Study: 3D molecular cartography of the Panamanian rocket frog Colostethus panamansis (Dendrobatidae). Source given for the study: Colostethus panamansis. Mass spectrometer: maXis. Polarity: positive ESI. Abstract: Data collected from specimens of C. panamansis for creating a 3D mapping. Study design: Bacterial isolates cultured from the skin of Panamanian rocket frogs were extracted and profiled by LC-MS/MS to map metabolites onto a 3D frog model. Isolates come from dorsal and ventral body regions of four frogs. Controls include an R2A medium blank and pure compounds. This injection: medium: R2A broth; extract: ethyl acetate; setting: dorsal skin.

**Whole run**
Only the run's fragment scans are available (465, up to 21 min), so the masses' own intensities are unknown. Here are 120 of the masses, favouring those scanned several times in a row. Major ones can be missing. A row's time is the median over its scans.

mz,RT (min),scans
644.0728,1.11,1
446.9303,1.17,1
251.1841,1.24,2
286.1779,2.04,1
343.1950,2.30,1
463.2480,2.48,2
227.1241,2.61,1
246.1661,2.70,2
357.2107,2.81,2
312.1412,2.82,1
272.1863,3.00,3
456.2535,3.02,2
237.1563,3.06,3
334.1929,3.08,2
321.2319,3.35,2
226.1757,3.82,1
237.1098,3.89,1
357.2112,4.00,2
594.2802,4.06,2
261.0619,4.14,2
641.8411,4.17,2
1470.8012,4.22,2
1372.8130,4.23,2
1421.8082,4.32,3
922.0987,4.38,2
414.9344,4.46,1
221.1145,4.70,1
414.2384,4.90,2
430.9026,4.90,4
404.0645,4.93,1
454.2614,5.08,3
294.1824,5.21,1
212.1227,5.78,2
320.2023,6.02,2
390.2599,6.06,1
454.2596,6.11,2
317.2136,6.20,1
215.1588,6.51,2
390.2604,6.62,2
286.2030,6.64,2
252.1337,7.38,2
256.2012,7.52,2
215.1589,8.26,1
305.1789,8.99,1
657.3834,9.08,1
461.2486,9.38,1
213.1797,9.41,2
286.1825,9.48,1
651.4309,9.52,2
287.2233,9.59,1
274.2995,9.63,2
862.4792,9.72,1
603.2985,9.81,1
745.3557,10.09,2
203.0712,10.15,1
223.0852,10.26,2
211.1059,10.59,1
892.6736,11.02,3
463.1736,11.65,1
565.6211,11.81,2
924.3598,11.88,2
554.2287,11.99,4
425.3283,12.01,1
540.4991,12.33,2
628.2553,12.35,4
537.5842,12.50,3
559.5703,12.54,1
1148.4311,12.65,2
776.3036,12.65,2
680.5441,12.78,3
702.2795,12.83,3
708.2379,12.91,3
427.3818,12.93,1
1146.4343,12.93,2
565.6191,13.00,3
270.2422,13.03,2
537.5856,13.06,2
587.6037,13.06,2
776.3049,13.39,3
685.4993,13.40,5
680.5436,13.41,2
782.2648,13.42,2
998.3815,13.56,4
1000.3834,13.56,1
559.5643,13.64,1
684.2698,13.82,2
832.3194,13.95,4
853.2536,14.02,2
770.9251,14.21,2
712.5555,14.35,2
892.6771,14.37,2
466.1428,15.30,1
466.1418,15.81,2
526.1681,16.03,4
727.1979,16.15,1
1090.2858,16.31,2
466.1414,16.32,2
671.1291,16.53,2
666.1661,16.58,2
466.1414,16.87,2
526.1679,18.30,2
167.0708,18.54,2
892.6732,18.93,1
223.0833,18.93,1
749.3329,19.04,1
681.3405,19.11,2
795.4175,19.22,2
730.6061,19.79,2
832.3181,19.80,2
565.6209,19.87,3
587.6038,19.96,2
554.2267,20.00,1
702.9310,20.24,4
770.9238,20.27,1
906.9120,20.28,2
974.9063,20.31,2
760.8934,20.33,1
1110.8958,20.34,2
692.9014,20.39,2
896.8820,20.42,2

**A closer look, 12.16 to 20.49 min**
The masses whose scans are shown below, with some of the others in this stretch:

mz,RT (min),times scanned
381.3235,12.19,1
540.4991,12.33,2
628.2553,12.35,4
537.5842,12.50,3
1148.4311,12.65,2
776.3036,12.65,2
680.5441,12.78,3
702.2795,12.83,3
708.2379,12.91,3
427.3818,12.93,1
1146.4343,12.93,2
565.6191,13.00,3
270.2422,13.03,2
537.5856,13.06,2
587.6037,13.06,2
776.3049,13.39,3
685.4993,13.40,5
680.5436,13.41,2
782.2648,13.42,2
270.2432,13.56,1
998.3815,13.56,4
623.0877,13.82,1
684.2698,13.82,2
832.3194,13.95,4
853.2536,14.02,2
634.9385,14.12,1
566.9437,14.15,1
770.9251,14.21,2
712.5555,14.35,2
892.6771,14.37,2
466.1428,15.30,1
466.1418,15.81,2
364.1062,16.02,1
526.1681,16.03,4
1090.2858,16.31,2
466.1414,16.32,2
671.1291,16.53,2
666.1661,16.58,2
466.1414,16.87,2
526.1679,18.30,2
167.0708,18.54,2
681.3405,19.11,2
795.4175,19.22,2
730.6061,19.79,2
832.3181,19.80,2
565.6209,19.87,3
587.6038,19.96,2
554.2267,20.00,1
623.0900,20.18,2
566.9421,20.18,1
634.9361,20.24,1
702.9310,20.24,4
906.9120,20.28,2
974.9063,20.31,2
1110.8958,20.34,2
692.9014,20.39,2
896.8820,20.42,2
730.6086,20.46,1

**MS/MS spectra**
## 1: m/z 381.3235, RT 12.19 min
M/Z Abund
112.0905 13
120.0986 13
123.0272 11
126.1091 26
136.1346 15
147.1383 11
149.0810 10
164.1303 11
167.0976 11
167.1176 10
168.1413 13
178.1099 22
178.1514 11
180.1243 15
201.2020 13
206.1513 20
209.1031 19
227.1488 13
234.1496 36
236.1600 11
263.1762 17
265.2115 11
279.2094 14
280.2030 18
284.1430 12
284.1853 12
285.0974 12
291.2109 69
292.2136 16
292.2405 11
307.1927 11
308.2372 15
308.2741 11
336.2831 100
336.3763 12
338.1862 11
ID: Fragments with one fitting formula: 147.1383 C8H19O2+. Formula: undetermined. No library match.

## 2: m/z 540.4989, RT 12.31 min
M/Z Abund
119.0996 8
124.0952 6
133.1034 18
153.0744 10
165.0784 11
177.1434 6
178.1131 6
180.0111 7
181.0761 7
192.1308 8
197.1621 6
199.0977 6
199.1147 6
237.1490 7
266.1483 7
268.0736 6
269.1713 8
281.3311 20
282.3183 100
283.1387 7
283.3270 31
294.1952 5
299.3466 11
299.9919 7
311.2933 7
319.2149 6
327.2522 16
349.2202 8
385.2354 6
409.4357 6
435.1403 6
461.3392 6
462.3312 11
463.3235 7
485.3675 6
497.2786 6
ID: Ion formula probably C33H66NO4+. Confidence 0.81.
Fragment ions: m/z 409.4357 C28H57O+; m/z 327.2522 C19H35O4+; m/z 311.2933 C20H39O2+; m/z 282.3183 C19H40N+; m/z 237.1490 C14H21O3+; m/z 199.0977 C10H15O4+

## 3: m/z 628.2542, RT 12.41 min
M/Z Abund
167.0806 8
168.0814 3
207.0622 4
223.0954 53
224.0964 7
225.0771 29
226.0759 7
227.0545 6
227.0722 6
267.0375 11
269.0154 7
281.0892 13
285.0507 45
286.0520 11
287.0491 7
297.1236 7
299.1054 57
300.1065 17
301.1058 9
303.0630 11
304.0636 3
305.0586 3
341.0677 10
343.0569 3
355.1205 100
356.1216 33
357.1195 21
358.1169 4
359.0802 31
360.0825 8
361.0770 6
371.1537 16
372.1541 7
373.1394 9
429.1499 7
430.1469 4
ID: Reads as siloxane background ion. A better scan would help confirm this. Confidence 0.72.

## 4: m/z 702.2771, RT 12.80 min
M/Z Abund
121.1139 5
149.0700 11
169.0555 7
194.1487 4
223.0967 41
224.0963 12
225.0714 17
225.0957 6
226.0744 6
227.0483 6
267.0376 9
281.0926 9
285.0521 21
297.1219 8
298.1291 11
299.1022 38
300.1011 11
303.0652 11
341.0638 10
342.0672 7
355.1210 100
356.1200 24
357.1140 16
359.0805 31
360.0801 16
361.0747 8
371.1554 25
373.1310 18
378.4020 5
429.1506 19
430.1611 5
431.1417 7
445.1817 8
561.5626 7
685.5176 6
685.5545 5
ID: Reads as siloxane background ion. A better scan would help confirm this. Confidence 0.64.

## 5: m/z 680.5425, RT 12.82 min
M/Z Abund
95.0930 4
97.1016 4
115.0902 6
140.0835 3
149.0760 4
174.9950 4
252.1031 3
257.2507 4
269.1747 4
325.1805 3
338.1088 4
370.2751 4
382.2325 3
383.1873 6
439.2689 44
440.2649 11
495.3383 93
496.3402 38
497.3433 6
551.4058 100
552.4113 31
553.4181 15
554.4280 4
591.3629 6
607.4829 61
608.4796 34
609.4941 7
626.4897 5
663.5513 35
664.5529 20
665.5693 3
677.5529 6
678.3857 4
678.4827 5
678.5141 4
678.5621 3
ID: Ranked ion formulas (unconfirmed): C35H74N3O9+, score 0.10. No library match.

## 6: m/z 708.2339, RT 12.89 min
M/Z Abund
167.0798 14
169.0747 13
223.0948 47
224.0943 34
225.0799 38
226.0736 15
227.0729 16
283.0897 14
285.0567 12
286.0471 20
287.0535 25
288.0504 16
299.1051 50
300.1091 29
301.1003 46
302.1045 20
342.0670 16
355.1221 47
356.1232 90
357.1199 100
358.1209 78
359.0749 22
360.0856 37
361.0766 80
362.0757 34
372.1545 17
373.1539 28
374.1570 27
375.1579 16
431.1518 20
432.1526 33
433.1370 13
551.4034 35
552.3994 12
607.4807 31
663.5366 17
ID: Ranked ion formulas (unconfirmed): C29H42NO19+, score 0.08. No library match.

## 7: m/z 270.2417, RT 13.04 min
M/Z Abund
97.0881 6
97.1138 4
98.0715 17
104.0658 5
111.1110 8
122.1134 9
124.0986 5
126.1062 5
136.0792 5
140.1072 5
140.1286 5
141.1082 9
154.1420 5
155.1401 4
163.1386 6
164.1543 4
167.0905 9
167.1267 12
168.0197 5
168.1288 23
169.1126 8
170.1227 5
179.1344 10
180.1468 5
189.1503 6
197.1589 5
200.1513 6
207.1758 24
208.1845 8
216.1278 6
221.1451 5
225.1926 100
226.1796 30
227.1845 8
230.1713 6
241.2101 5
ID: Ion formula probably C16H32NO2+. A better scan would help confirm this. Some main peaks are unassigned, so the spectrum may be mixed.

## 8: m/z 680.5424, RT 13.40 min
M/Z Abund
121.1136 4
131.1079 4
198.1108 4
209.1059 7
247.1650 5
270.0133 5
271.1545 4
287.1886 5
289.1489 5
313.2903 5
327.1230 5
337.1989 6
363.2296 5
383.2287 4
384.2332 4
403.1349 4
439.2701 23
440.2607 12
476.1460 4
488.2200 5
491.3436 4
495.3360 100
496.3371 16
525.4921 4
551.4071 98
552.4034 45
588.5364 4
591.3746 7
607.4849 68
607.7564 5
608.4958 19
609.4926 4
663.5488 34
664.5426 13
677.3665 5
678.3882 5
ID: Ranked ion formulas (unconfirmed): C35H74N3O9+, score 0.08. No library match.

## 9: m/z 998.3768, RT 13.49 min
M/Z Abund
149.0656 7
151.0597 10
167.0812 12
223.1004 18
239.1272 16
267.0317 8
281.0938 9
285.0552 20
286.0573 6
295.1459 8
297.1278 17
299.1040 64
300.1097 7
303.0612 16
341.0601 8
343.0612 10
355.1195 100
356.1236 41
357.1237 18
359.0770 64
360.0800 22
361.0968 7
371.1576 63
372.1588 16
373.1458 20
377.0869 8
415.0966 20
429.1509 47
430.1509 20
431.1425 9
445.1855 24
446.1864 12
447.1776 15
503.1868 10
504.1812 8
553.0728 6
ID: Reads as siloxane background ion. A better scan would help confirm this. Confidence 0.84.

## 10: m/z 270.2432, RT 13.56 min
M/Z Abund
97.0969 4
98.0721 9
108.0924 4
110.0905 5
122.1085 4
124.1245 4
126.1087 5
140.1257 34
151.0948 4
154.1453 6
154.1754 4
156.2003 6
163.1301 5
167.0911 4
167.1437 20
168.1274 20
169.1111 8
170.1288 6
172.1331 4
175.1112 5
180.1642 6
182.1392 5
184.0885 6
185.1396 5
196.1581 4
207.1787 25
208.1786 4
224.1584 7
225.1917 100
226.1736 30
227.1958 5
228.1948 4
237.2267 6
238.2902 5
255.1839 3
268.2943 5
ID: Ion formula probably C16H32NO2+. Some main peaks are unassigned, so the spectrum may be mixed.

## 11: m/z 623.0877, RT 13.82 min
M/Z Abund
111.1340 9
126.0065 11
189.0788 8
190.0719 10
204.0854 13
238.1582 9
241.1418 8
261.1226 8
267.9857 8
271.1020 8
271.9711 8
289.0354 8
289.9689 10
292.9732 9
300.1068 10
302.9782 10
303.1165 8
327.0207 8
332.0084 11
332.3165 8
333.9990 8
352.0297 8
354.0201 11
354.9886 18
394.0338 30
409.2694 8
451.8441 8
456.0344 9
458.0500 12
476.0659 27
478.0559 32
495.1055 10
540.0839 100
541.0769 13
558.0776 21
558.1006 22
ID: Ranked ion formulas (unconfirmed): C18H29N2O18P2+, score 0.09. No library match.

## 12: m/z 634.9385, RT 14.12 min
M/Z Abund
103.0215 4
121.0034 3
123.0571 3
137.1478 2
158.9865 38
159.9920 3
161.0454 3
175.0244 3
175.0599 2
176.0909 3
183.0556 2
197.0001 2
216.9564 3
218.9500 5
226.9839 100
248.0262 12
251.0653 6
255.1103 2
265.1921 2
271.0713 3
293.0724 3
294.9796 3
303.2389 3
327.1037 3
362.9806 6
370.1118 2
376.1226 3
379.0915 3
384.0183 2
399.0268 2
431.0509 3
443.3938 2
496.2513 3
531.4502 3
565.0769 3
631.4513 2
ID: Reads as inorganic or metal-containing ion. Confidence 0.80.

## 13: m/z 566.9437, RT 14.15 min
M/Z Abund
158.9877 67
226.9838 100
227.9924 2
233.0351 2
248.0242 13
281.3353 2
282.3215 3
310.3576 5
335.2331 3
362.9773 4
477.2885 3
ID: Reads as inorganic or metal-containing ion. A better scan would help confirm this. Confidence 0.60.

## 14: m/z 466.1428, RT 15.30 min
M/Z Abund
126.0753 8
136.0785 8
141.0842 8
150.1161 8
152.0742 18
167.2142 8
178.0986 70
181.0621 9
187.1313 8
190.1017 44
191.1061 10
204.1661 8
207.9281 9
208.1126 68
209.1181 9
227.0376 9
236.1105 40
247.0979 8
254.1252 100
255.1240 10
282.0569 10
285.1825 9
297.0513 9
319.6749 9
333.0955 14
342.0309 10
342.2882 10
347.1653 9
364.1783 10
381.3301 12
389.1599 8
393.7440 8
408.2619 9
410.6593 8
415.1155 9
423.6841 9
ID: Ranked ion formulas (unconfirmed): C24H24N3O5S+, score 0.10. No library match.

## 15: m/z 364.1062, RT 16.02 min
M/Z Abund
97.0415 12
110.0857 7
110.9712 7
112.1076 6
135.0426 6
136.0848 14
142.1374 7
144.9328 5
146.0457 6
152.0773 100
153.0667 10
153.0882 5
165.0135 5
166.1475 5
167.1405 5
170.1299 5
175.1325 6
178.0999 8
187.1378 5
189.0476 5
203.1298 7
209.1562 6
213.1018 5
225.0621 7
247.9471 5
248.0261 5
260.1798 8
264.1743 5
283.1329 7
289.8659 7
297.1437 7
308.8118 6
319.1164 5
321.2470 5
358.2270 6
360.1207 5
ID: Fragments with one fitting formula: 97.0415 C4H5N2O+. Ranked ion formulas (unconfirmed): C17H19ClN3O4+, score 0.15. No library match.

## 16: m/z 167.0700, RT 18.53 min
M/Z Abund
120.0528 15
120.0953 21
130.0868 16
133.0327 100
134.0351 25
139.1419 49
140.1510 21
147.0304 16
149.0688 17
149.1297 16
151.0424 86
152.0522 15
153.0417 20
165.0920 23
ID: Ion formula probably C9H11O3+. Some main peaks are unassigned, so the spectrum may be mixed.

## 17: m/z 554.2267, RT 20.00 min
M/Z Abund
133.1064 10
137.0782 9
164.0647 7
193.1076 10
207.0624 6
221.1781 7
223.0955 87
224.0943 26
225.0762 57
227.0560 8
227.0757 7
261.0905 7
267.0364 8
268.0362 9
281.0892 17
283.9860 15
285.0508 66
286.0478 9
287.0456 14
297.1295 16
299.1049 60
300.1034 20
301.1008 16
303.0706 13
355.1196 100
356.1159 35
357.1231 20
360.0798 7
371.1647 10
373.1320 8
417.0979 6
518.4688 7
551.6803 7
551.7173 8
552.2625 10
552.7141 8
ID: Ranked ion formulas (unconfirmed): C26H36NO12+, score 0.14. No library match.

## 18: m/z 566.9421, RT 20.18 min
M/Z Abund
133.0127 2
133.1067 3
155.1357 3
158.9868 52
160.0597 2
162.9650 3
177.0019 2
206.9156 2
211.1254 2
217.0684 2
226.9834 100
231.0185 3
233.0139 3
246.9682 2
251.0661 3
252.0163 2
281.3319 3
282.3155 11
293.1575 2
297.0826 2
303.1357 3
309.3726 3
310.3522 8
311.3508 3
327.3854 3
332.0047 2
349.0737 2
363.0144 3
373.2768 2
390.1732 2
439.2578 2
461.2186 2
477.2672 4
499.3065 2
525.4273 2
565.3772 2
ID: Reads as inorganic or metal-containing ion. A better scan would help confirm this. Confidence 0.66.

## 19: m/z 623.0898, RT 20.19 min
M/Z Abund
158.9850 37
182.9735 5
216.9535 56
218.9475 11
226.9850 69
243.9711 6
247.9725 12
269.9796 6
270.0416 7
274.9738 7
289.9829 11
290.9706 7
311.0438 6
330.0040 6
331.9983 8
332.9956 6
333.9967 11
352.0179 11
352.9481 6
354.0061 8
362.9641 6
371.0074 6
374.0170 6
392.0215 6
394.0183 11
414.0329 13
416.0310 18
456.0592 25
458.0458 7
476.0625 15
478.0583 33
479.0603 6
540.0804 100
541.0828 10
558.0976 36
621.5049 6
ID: Ranked ion formulas (unconfirmed): C18H29N2O18P2+, score 0.13. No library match.

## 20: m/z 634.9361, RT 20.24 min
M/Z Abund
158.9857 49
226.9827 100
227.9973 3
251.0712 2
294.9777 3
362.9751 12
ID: Reads as inorganic or metal-containing ion. Confidence 0.80.

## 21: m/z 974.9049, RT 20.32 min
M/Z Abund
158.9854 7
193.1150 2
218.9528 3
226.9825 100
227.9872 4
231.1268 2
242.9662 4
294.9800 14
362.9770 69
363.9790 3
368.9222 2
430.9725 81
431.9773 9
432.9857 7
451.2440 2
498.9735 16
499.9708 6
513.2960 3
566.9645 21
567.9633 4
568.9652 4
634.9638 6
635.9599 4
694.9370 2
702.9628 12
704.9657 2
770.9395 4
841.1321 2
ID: Ion formula probably C62H120NO6+. A better scan would help confirm this. Some main peaks are unassigned, so the spectrum may be mixed.

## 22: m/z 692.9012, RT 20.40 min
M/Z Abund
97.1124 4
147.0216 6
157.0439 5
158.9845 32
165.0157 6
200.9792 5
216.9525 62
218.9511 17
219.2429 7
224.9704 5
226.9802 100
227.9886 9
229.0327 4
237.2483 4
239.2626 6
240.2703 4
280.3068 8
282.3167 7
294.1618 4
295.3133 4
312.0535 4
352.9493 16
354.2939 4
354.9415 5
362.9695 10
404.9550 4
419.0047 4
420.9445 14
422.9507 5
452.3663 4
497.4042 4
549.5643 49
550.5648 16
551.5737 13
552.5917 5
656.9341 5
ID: Reads as inorganic or metal-containing ion. A better scan would help confirm this. Confidence 0.59.

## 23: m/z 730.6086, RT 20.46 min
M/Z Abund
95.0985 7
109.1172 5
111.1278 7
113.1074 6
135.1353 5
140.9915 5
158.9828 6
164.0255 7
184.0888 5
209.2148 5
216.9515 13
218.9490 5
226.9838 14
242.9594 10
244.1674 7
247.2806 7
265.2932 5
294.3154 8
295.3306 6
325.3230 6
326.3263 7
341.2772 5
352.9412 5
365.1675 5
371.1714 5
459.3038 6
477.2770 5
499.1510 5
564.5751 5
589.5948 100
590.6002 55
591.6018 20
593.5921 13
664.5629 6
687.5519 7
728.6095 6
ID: Precursor loses C2H8NO4P to 589.5948. Fragments with one fitting formula: 113.1074 C6H13N2+. Formula: undetermined. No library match.

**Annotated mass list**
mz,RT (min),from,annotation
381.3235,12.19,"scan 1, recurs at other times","unknown (perhaps background, or a peak's tail)"
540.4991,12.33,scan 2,tentatively C33H66NO4+
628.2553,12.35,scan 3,probably a siloxane background ion
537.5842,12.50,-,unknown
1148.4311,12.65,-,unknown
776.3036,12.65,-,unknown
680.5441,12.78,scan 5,unknown
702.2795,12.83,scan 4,probably a siloxane background ion
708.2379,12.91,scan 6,unknown
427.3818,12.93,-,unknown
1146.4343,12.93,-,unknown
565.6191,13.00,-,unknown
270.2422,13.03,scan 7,tentatively C16H32NO2+ (the spectrum may be mixed)
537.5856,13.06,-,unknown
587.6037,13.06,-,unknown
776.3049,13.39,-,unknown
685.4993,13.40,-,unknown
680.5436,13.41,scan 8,unknown
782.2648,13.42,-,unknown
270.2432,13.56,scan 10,tentatively C16H32NO2+ (the spectrum may be mixed)
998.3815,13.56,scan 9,probably a siloxane background ion
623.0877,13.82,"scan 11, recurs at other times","unknown (perhaps background, or a peak's tail)"
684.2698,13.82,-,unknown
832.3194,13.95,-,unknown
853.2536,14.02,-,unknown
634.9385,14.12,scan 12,probably an inorganic or metal-containing ion
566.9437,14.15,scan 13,probably an inorganic or metal-containing ion
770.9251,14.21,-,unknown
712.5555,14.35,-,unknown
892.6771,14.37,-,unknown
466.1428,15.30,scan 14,unknown
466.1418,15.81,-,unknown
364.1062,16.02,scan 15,unknown
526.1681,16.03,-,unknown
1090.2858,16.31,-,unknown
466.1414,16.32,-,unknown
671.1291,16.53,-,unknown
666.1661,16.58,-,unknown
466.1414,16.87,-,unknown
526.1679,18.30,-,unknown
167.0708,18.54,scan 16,tentatively C9H11O3+ (the spectrum may be mixed)
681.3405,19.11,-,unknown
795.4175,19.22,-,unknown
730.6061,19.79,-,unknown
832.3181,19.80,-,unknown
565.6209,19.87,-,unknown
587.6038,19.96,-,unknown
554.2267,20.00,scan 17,unknown
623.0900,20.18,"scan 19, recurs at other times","unknown (perhaps background, or a peak's tail)"
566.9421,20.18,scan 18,probably an inorganic or metal-containing ion
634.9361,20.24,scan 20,probably an inorganic or metal-containing ion
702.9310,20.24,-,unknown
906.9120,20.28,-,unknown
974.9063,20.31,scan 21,tentatively C62H120NO6+ (the spectrum may be mixed)
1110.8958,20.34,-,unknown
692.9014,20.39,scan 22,probably an inorganic or metal-containing ion
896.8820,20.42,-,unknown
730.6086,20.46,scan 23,unknown